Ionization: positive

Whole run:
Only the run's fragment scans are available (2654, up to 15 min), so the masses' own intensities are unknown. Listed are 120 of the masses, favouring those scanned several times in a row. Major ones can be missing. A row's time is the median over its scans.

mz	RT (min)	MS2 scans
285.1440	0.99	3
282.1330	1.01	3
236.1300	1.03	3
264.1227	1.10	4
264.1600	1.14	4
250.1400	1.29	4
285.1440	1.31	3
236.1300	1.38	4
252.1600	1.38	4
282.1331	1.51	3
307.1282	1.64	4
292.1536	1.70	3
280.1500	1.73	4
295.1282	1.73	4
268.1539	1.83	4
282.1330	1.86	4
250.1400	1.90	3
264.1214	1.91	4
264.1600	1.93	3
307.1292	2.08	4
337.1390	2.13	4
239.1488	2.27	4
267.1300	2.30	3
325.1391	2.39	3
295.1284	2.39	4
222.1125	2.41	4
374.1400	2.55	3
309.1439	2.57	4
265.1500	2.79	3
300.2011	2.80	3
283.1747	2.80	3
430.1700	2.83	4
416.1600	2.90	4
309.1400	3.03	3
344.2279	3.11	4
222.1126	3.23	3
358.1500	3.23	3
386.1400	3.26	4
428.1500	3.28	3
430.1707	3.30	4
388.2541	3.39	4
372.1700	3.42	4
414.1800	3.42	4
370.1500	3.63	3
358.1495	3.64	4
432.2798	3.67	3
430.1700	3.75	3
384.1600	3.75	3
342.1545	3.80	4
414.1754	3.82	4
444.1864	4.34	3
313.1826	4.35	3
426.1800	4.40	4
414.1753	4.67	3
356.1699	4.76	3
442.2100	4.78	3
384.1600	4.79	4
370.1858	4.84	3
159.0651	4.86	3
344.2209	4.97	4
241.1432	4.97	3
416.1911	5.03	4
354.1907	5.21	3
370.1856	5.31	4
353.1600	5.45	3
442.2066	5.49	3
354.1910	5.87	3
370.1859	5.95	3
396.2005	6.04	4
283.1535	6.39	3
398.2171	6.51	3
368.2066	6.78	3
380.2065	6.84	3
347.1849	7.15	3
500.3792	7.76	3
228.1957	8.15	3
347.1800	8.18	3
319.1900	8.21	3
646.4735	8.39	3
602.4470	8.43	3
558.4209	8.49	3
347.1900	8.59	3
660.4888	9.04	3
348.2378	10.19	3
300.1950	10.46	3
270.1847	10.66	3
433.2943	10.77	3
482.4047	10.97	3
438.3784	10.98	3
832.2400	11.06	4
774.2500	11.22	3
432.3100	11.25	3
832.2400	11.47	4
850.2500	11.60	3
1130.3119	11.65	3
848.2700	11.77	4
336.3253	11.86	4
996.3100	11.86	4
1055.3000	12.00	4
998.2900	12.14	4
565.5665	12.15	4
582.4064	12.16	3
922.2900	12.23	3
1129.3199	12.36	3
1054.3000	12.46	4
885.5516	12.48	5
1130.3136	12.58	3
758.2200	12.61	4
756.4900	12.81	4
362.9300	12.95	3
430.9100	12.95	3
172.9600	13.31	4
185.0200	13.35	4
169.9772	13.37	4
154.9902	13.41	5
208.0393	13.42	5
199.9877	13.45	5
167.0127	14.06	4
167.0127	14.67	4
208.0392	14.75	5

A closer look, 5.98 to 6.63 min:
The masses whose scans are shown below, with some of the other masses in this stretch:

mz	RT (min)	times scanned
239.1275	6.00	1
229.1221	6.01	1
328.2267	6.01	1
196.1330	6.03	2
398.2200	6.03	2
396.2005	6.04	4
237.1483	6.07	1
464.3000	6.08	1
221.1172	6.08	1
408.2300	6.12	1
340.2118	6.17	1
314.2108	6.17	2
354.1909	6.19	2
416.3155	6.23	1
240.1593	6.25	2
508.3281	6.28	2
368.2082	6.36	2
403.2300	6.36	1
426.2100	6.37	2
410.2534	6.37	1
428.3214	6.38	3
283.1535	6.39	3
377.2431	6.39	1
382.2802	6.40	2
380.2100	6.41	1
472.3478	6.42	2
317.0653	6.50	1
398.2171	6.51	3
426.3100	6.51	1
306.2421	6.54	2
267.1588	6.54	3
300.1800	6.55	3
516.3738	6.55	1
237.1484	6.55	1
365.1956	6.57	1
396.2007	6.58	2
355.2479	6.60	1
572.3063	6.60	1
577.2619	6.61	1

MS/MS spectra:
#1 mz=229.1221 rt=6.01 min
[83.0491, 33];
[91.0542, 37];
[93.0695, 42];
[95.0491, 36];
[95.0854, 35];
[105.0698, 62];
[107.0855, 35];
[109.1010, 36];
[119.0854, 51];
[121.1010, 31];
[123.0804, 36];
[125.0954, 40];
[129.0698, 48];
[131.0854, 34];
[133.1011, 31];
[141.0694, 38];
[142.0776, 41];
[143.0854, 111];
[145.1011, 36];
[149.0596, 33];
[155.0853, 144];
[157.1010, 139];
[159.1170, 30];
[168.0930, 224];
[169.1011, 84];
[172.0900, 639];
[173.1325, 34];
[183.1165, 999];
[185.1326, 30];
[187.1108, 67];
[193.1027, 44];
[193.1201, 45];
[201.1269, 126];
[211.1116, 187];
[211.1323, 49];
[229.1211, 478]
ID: The ion is C15H17O2+.
Peaks: 229.1211 C15H17O2+ (precursor); 211.1116 C15H15O+ (loss of H2O); 201.1269 C14H17O+ (loss of CO); 187.1108 C13H15O+ (loss of C2H2O); 183.1165 C14H15+ (loss of CH2O2); 169.1011 C13H13+ (loss of C2H4O2); 168.0930 C13H12+•; 157.1010 C12H13+ (loss of C3H4O2); 155.0853 C12H11+ (loss of C3H6O2); 143.0854 C11H11+ (loss of C4H6O2); 129.0698 C10H9+ (loss of C5H8O2); 125.0954 C8H13O+ (loss of C7H4O); 119.0854 C9H11+ (loss of C6H6O2); 105.0698 C8H9+ (loss of C7H8O2); 93.0695 C7H9+ (loss of C8H8O2)

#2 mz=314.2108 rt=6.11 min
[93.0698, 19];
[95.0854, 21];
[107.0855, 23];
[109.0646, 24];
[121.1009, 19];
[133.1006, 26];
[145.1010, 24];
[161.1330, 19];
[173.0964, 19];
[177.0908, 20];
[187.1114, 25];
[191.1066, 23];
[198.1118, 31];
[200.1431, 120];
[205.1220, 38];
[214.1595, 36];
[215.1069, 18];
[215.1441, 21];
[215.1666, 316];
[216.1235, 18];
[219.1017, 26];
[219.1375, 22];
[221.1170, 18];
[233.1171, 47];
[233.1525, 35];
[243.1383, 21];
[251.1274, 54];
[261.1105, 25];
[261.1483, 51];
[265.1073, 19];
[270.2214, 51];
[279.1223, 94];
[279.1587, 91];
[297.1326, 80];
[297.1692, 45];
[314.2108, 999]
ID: The ion is C20H28NO2+.
Peaks: 314.2108 C20H28NO2+ (precursor); 270.2214 C19H28N+ (loss of CO2); 243.1383 C16H19O2+ (loss of C4H9N); 233.1525 C15H21O2+ (loss of C5H7N); 219.1375 C14H19O2+ (loss of C6H9N); 215.1666 C15H21N+•; 215.1069 C14H15O2+ (loss of C6H13N); 214.1595 C15H20N+ (loss of C5H8O2); 205.1220 C13H17O2+ (loss of C7H11N); 200.1431 C14H18N+ (loss of C6H10O2); 191.1066 C12H15O2+ (loss of C8H13N); 187.1114 C13H15O+ (loss of C7H13NO); 177.0908 C11H13O2+ (loss of C9H15N); 173.0964 C12H13O+ (loss of C8H15NO); 161.1330 C12H17+ (loss of C8H11NO2); 145.1010 C11H13+ (loss of C9H15NO2); 133.1006 C10H13+ (loss of C10H15NO2); 121.1009 C9H13+ (loss of C11H15NO2); 109.0646 C7H9O+; 107.0855 C8H11+; 95.0854 C7H11+; 93.0698 C7H9+

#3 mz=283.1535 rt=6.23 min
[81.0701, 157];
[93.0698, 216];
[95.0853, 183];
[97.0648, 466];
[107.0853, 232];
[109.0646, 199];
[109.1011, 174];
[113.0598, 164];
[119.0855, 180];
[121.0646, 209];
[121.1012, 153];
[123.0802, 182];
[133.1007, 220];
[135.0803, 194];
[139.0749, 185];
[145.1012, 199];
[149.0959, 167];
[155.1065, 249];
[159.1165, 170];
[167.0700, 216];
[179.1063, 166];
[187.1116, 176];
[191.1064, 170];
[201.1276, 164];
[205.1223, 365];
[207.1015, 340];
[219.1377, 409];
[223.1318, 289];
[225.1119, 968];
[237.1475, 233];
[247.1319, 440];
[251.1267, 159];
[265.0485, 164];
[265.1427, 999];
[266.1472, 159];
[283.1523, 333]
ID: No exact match. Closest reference: Dihydroartemisinin, CC1CCC2C(C)C(O)OC3OC4(C)CCC1C32OO4 ([M+H-2H2O]+ 249.1485), shifted by +34.0055 (+H2O2). That gives C15H23O5+. The link is tentative.
Peaks: 283.1523 C15H23O5+ (precursor); 265.1427 C15H21O4+ (loss of H2O); 247.1319 C15H19O3+ (loss of 2 H2O); 237.1475 C14H21O3+ (loss of CH2O2); 225.1119 C12H17O4+ (loss of C3H6O); 223.1318 C13H19O3+ (loss of C2H4O2); 219.1377 C14H19O2+ (loss of CH2O2 + H2O); 207.1015 C12H15O3+ (loss of C3H8O2); 205.1223 C13H17O2+ (loss of C2H6O3); 191.1064 C12H15O2+ (loss of C3H8O3); 179.1063 C11H15O2+ (loss of C4H8O3); 167.0700 C9H11O3+ (loss of C6H12O2); 155.1065 C9H15O2+ (loss of C6H8O3); 149.0959 C10H13O+ (loss of C5H10O4); 145.1012 C11H13+ (loss of C4H10O5); 139.0749 C8H11O2+ (loss of C7H12O3); 135.0803 C9H11O+ (loss of C6H12O4); 133.1007 C10H13+ (loss of C5H10O5); 123.0802 C8H11O+ (loss of C7H12O4); 121.1012 C9H13+ (loss of C6H10O5); 121.0646 C8H9O+ (loss of C7H14O4); 119.0855 C9H11+ (loss of C6H12O5); 113.0598 C6H9O2+ (loss of C9H14O3); 109.0646 C7H9O+ (loss of C8H14O4); 107.0853 C8H11+ (loss of C7H12O5); 97.0648 C6H9O+ (loss of C9H14O4); 95.0853 C7H11+ (loss of C8H12O5); 93.0698 C7H9+ (loss of C8H14O5); 81.0701 C6H9+

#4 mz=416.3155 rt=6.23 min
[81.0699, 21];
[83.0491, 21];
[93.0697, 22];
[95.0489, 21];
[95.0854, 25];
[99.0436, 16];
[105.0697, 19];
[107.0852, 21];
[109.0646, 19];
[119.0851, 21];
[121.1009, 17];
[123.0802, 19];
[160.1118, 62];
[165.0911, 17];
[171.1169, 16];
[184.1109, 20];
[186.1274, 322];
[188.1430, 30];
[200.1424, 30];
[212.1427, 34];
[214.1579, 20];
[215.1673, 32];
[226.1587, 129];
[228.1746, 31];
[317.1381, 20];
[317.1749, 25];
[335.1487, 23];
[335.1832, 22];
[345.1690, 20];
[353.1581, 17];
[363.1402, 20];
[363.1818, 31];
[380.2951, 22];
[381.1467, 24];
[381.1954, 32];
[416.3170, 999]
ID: The ion is C26H42NO3+.
Peaks: 416.3170 C26H42NO3+ (precursor); 380.2951 C26H38NO+ (loss of 2 H2O); 228.1746 C16H22N+ (loss of C10H20O3); 226.1587 C16H20N+ (loss of C10H22O3); 214.1579 C15H20N+; 212.1427 C15H18N+; 200.1424 C14H18N+; 188.1430 C13H18N+; 186.1274 C13H16N+; 184.1109 C13H14N+; 171.1169 C13H15+; 165.0911 C10H13O2+; 160.1118 C11H14N+; 123.0802 C8H11O+; 121.1009 C9H13+; 119.0851 C9H11+; 109.0646 C7H9O+; 107.0852 C8H11+; 105.0697 C8H9+; 99.0436 C5H7O2+; 95.0854 C7H11+; 95.0489 C6H7O+; 93.0697 C7H9+; 83.0491 C5H7O+; 81.0699 C6H9+

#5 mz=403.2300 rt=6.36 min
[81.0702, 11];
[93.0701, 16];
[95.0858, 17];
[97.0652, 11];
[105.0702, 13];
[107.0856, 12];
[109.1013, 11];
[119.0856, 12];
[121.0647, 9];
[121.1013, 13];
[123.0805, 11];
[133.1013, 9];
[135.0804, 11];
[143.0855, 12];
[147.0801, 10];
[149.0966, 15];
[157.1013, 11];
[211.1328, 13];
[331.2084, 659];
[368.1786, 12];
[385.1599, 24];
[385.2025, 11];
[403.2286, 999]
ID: Likely formula C18H36O8 ([M+Na]+, ion C18H36NaO8+). Class: Carboxylic acids and derivatives.
Peaks: 403.2286 C18H36NaO8+ (precursor); 331.2084 C15H32NaO6+ (loss of C3H4O2)
Structure candidates for C18H36O8 [M+Na]+, most likely first: 0.27 CCC(C)COCCOCCOCCOCCOCCOCCC(=O)O; 0.22 CCCCCOCCOCCOCCOCCOCCOCCC(=O)O; 0.05 CC(O)COC(C)COC(C)COC(C)COC(C)COCCC(=O)O; 0.46 not listed

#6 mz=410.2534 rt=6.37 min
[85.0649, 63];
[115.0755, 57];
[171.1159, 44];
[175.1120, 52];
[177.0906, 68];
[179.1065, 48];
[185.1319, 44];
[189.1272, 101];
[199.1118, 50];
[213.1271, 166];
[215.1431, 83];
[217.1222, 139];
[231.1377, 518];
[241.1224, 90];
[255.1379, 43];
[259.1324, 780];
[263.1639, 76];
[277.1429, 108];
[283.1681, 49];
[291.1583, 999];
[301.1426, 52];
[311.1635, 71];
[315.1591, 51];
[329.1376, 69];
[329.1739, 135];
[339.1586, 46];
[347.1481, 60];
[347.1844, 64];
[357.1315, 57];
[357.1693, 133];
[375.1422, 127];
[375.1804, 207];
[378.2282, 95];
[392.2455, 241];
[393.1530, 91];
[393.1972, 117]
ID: Likely formula C22H32O6 ([M+NH4]+, ion C22H36NO6+). Class: Prenol lipids.
Peaks: 378.2282 C21H32NO5+ (loss of CH4O); 347.1844 C20H27O5+; 329.1739 C20H25O4+; 315.1591 C19H23O4+; 311.1635 C20H23O3+; 291.1583 C17H23O4+ (loss of C5H13NO2); 283.1681 C19H23O2+; 277.1429 C16H21O4+ (loss of C6H15NO2); 263.1639 C16H23O3+ (loss of C6H13NO3); 231.1377 C15H19O2+ (loss of C7H17NO4); 217.1222 C14H17O2+ (loss of C8H19NO4); 215.1431 C15H19O+ (loss of C7H17NO5); 213.1271 C15H17O+; 199.1118 C14H15O+; 189.1272 C13H17O+; 185.1319 C14H17+; 179.1065 C11H15O2+; 177.0906 C11H13O2+; 175.1120 C12H15O+; 171.1159 C13H15+; 115.0755 C6H11O2+; 85.0649 C5H9O+

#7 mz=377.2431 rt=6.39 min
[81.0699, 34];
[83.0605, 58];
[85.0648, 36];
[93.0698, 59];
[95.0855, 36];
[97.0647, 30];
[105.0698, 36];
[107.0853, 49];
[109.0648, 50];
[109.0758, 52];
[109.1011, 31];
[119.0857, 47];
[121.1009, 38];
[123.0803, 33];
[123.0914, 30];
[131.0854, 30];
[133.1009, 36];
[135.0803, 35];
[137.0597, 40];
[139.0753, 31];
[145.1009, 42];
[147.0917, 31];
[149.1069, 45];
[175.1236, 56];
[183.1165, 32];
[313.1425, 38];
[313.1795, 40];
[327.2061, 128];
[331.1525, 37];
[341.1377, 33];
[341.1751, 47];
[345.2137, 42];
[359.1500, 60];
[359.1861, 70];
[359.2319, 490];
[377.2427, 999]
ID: Likely formula C21H32N2O4 ([M+H]+, ion C21H33N2O4+).
Peaks: 377.2427 C21H33N2O4+ (precursor); 359.2319 C21H31N2O3+ (loss of H2O); 327.2061 C20H27N2O2+; 313.1795 C20H25O3+; 183.1165 C14H15+ (loss of C7H18N2O4); 175.1236 C11H15N2+; 149.1069 C9H13N2+; 147.0917 C9H11N2+; 145.1009 C11H13+; 139.0753 C8H11O2+; 137.0597 C8H9O2+; 135.0803 C9H11O+; 133.1009 C10H13+; 131.0854 C10H11+; 123.0914 C7H11N2+; 123.0803 C8H11O+; 121.1009 C9H13+; 119.0857 C9H11+; 109.1011 C8H13+; 109.0758 C6H9N2+; 109.0648 C7H9O+; 107.0853 C8H11+; 105.0698 C8H9+; 97.0647 C6H9O+; 95.0855 C7H11+; 93.0698 C7H9+; 85.0648 C5H9O+; 83.0605 C4H7N2+; 81.0699 C6H9+

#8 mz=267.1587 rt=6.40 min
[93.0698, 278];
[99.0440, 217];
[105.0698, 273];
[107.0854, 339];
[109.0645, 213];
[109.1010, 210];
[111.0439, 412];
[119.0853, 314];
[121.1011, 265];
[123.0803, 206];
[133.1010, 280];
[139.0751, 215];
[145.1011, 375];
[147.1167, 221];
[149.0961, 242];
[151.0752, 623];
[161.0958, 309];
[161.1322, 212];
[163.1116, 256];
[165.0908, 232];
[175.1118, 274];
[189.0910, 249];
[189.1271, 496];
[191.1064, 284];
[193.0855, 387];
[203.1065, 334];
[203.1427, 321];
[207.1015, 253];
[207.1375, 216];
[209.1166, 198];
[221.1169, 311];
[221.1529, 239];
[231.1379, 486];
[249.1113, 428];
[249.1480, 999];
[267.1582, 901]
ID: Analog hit: parthenolide | C=C1C(=O)OC2C1CCC(C)=CCCC1(C)OC21 | [M+H]+ | delta +18.0106 | +H2O. That gives C15H23O4+. The scaffold is a hypothesis.
Peaks: 267.1582 C15H23O4+ (precursor); 249.1480 C15H21O3+ (loss of H2O); 231.1379 C15H19O2+ (loss of 2 H2O); 221.1529 C14H21O2+ (loss of CH2O2); 221.1169 C13H17O3+ (loss of C2H6O); 209.1166 C12H17O3+ (loss of C3H6O); 207.1375 C13H19O2+ (loss of C2H4O2); 207.1015 C12H15O3+ (loss of C3H8O); 203.1427 C14H19O+ (loss of CH2O2 + H2O); 203.1065 C13H15O2+; 193.0855 C11H13O3+ (loss of C4H10O); 191.1064 C12H15O2+ (loss of C3H8O2); 189.1271 C13H17O+ (loss of C2H6O3); 189.0910 C12H13O2+; 175.1118 C12H15O+ (loss of C3H8O3); 165.0908 C10H13O2+ (loss of C5H10O2); 163.1116 C11H15O+ (loss of C4H8O3); 161.1322 C12H17+ (loss of C3H6O4); 161.0958 C11H13O+ (loss of C4H10O3); 151.0752 C9H11O2+ (loss of C6H12O2); 149.0961 C10H13O+ (loss of C5H10O3); 147.1167 C11H15+ (loss of C4H8O4); 145.1011 C11H13+ (loss of C4H10O4); 139.0751 C8H11O2+ (loss of C7H12O2); 133.1010 C10H13+ (loss of C5H10O4); 123.0803 C8H11O+ (loss of C7H12O3); 121.1011 C9H13+ (loss of C6H10O4); 119.0853 C9H11+ (loss of C6H12O4); 109.1010 C8H13+ (loss of C7H10O4); 109.0645 C7H9O+ (loss of C8H14O3); 107.0854 C8H11+ (loss of C7H12O4); 105.0698 C8H9+ (loss of C7H14O4); 93.0698 C7H9+ (loss of C8H14O4)

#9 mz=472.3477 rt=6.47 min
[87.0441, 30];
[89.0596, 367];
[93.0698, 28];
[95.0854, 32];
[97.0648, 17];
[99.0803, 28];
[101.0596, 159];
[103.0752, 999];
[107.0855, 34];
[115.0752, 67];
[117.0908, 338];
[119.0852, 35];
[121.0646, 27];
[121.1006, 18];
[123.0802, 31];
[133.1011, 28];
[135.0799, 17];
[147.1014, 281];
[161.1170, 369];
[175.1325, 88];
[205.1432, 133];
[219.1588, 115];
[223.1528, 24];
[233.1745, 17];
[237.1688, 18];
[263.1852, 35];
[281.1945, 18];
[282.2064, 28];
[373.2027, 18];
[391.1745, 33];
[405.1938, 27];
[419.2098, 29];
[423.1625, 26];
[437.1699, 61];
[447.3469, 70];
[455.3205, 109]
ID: Likely formula C22H46O9 ([M+NH4]+, ion C22H50NO9+). Class: Organooxygen compounds.
Peaks: 455.3205 C22H47O9+ (loss of NH3); 219.1588 C11H23O4+; 205.1432 C10H21O4+; 175.1325 C9H19O3+; 161.1170 C8H17O3+; 147.1014 C7H15O3+; 117.0908 C6H13O2+; 115.0752 C6H11O2+; 103.0752 C5H11O2+; 101.0596 C5H9O2+; 89.0596 C4H9O2+
Structure candidates for C22H46O9 [M+NH4]+, most likely first: 0.09 OCCCOCCCOCCCOCCCOCCCOCCCOCCOCCO (in silico); 0.03 CC(CO)OCC(C)OCC(C)OCC(C)OCC(C)OCC(C)OCCOCCO (in silico); 0.88 not listed

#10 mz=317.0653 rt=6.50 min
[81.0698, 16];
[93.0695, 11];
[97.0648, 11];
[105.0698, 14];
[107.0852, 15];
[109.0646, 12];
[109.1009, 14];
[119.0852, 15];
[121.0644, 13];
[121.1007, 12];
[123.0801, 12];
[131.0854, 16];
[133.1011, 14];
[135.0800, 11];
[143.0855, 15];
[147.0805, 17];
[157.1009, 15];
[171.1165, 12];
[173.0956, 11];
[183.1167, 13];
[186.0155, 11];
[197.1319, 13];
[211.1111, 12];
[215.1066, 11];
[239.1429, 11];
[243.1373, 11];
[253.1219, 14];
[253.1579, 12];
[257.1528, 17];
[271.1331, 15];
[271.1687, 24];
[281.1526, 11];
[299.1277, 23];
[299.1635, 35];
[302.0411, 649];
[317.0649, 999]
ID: The ion is C16H13O7+. Class: Flavonoids.
Peaks: 317.0649 C16H13O7+ (precursor); 302.0411 C15H10O7+•

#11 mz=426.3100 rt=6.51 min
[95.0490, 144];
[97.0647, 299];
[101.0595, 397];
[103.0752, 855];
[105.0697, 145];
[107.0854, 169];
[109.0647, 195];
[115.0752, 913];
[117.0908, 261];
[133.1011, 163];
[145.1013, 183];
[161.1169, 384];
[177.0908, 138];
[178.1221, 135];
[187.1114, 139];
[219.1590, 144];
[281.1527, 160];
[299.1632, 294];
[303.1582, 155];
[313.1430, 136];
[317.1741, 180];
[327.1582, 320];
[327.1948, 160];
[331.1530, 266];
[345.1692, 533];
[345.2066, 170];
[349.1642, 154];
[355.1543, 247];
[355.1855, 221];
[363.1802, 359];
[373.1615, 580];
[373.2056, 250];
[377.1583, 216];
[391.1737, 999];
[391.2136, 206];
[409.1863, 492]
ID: Low-mass fragments fit 161.1169 C8H17O3+, 145.1013 C11H13+, 133.1011 C10H13+, 117.0908 C6H13O2+, 115.0752 C6H11O2+, 109.0647 C7H9O+, 107.0854 C8H11+, 105.0697 C8H9+, 103.0752 C5H11O2+, 101.0595 C5H9O2+, 97.0647 C6H9O+, 95.0490 C6H7O+.

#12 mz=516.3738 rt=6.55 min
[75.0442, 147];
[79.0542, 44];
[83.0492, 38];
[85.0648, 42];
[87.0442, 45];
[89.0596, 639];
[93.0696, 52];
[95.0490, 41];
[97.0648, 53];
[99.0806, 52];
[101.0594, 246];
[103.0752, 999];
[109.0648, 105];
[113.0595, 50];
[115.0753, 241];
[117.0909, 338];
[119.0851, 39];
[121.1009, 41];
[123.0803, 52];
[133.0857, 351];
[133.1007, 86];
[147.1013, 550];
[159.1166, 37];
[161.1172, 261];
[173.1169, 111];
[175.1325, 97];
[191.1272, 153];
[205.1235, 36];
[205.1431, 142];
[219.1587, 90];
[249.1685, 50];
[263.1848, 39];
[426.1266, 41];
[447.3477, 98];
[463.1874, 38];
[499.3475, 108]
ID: Likely formula C24H50O10 ([M+NH4]+, ion C24H54NO10+). Class: Organooxygen compounds.
Peaks: 499.3475 C24H51O10+ (loss of NH3); 249.1685 C12H25O5+; 219.1587 C11H23O4+; 205.1431 C10H21O4+; 191.1272 C9H19O4+; 175.1325 C9H19O3+; 173.1169 C9H17O3+; 161.1172 C8H17O3+; 147.1013 C7H15O3+; 133.1007 C10H13+; 133.0857 C6H13O3+; 123.0803 C8H11O+; 121.1009 C9H13+; 117.0909 C6H13O2+; 115.0753 C6H11O2+; 113.0595 C6H9O2+; 109.0648 C7H9O+; 103.0752 C5H11O2+; 101.0594 C5H9O2+; 99.0806 C6H11O+; 97.0648 C6H9O+; 95.0490 C6H7O+; 93.0696 C7H9+; 89.0596 C4H9O2+; 87.0442 C4H7O2+; 85.0648 C5H9O+; 79.0542 C6H7+; 75.0442 C3H7O2+

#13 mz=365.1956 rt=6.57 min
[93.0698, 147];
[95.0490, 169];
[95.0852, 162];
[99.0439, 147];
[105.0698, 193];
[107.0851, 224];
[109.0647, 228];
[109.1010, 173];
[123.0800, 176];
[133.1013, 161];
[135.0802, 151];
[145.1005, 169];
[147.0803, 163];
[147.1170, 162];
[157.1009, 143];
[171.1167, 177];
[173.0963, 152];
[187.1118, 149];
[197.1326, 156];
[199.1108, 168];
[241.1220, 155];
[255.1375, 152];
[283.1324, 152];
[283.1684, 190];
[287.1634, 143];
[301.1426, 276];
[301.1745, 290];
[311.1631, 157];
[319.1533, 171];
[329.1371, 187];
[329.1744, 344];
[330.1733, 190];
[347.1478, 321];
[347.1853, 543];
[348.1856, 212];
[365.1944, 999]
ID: Likely formula C20H28O6 ([M+H]+, ion C20H29O6+).
Peaks: 365.1944 C20H29O6+ (precursor); 347.1853 C20H27O5+ (loss of H2O); 329.1744 C20H25O4+ (loss of 2 H2O); 319.1533 C18H23O5+ (loss of C2H6O); 311.1631 C20H23O3+ (loss of 3 H2O); 301.1426 C18H21O4+; 287.1634 C18H23O3+ (loss of C2H6O3); 283.1684 C19H23O2+; 283.1324 C18H19O3+; 255.1375 C17H19O2+; 199.1108 C14H15O+ (loss of C6H14O5); 197.1326 C15H17+ (loss of C5H12O6); 187.1118 C13H15O+ (loss of C7H14O5); 173.0963 C12H13O+ (loss of C8H16O5); 171.1167 C13H15+ (loss of C7H14O6); 157.1009 C12H13+; 147.1170 C11H15+; 147.0803 C10H11O+; 145.1005 C11H13+; 135.0802 C9H11O+; 133.1013 C10H13+; 123.0800 C8H11O+; 109.1010 C8H13+; 109.0647 C7H9O+; 107.0851 C8H11+; 105.0698 C8H9+; 99.0439 C5H7O2+; 95.0852 C7H11+; 95.0490 C6H7O+; 93.0698 C7H9+
Structure candidates for C20H28O6 [M+H]+, most likely first: 0.15 Amarolide, CC1CC(O)C(=O)C2(C)C1CC1OC(=O)CC3C(C)C(=O)C(O)C2C13C; 0.85 not listed

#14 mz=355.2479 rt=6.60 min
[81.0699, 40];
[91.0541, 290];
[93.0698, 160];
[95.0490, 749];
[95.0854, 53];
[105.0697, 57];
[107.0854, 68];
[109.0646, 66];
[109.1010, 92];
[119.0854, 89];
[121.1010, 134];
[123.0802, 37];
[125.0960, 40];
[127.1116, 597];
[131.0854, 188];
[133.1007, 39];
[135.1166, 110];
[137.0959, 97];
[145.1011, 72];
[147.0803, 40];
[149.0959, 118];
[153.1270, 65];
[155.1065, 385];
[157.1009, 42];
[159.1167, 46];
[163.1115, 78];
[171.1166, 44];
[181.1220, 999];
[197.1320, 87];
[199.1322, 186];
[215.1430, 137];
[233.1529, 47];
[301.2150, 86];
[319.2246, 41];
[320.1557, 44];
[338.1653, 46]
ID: Tentative composition C20H35O5+.
Peaks: 319.2246 C20H31O3+ (loss of 2 H2O); 301.2150 C20H29O2+ (loss of 3 H2O); 199.1322 C11H19O3+ (loss of C9H16O2); 181.1220 C11H17O2+ (loss of C9H18O3); 171.1166 C13H15+; 163.1115 C11H15O+ (loss of C9H20O4); 159.1167 C12H15+; 157.1009 C12H13+; 155.1065 C9H15O2+; 153.1270 C10H17O+; 149.0959 C10H13O+; 145.1011 C11H13+; 137.0959 C9H13O+; 135.1166 C10H15+; 131.0854 C10H11+; 127.1116 C8H15O+; 121.1010 C9H13+; 119.0854 C9H11+; 109.1010 C8H13+; 109.0646 C7H9O+; 107.0854 C8H11+; 105.0697 C8H9+; 95.0854 C7H11+; 95.0490 C6H7O+; 93.0698 C7H9+; 91.0541 C7H7+; 81.0699 C6H9+

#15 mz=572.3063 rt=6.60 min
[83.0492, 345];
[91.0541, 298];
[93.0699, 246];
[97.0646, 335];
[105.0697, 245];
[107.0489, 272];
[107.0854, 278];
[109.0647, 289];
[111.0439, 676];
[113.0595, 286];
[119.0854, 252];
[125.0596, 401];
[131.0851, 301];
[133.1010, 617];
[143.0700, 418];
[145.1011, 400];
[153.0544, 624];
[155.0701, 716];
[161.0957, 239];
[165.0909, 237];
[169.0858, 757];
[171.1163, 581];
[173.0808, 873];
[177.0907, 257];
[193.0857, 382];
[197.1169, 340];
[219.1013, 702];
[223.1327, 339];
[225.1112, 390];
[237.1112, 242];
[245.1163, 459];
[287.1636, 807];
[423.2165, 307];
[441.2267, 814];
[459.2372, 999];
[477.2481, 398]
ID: Likely formula C28H42O11 ([M+NH4]+, ion C28H46NO11+).
Peaks: 477.2481 C26H37O8+; 459.2372 C26H35O7+; 441.2267 C26H33O6+; 423.2165 C26H31O5+; 287.1636 C18H23O3+; 245.1163 C15H17O3+; 237.1112 C13H17O4+; 225.1112 C12H17O4+; 223.1327 C13H19O3+; 219.1013 C13H15O3+; 197.1169 C11H17O3+; 193.0857 C11H13O3+; 177.0907 C11H13O2+; 173.0808 C8H13O4+; 171.1163 C13H15+; 169.0858 C9H13O3+; 165.0909 C10H13O2+; 161.0957 C11H13O+; 155.0701 C8H11O3+; 153.0544 C8H9O3+; 145.1011 C11H13+; 143.0700 C7H11O3+; 133.1010 C10H13+; 131.0851 C10H11+; 125.0596 C7H9O2+; 119.0854 C9H11+; 113.0595 C6H9O2+; 111.0439 C6H7O2+; 109.0647 C7H9O+; 107.0854 C8H11+; 107.0489 C7H7O+; 105.0697 C8H9+; 97.0646 C6H9O+; 93.0699 C7H9+; 91.0541 C7H7+; 83.0492 C5H7O+

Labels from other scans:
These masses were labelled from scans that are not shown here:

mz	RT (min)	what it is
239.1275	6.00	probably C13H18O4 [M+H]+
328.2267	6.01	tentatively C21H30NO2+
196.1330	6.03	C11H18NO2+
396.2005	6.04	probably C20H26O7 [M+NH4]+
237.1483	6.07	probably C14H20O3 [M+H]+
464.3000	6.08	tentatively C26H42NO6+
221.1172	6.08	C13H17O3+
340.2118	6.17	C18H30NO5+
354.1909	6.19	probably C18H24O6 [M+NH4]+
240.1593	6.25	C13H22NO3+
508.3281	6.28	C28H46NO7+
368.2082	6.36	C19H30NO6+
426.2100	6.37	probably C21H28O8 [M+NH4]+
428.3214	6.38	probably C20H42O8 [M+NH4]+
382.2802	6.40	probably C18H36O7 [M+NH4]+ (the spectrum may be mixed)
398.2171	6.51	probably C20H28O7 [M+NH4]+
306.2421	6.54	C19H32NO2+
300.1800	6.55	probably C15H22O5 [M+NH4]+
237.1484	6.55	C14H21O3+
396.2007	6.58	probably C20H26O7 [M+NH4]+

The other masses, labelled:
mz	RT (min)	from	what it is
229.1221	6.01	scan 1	C15H17O2+
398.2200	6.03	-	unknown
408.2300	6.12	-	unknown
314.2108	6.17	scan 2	C20H28NO2+
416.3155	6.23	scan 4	C26H42NO3+
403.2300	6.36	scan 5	probably C18H36O8 [M+Na]+
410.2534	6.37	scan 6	probably C22H32O6 [M+NH4]+
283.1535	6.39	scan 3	C15H23O5+
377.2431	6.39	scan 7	probably C21H32N2O4 [M+H]+
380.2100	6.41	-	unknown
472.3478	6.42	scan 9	probably C22H46O9 [M+NH4]+
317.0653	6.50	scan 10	C16H13O7+
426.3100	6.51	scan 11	unknown
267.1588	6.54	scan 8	C15H23O4+
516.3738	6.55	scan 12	probably C24H50O10 [M+NH4]+
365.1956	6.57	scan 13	probably C20H28O6 [M+H]+
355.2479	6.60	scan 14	tentatively C20H35O5+
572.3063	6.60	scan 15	probably C28H42O11 [M+NH4]+
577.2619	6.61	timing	probably [M+Na]+ of the molecule that gives 572.3063 (C28H42O11)

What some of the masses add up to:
- At 6.60 min, 2 masses probably come from one molecule, C28H42O11: 572.3063 [M+NH4]+ and 577.2619 [M+Na]+.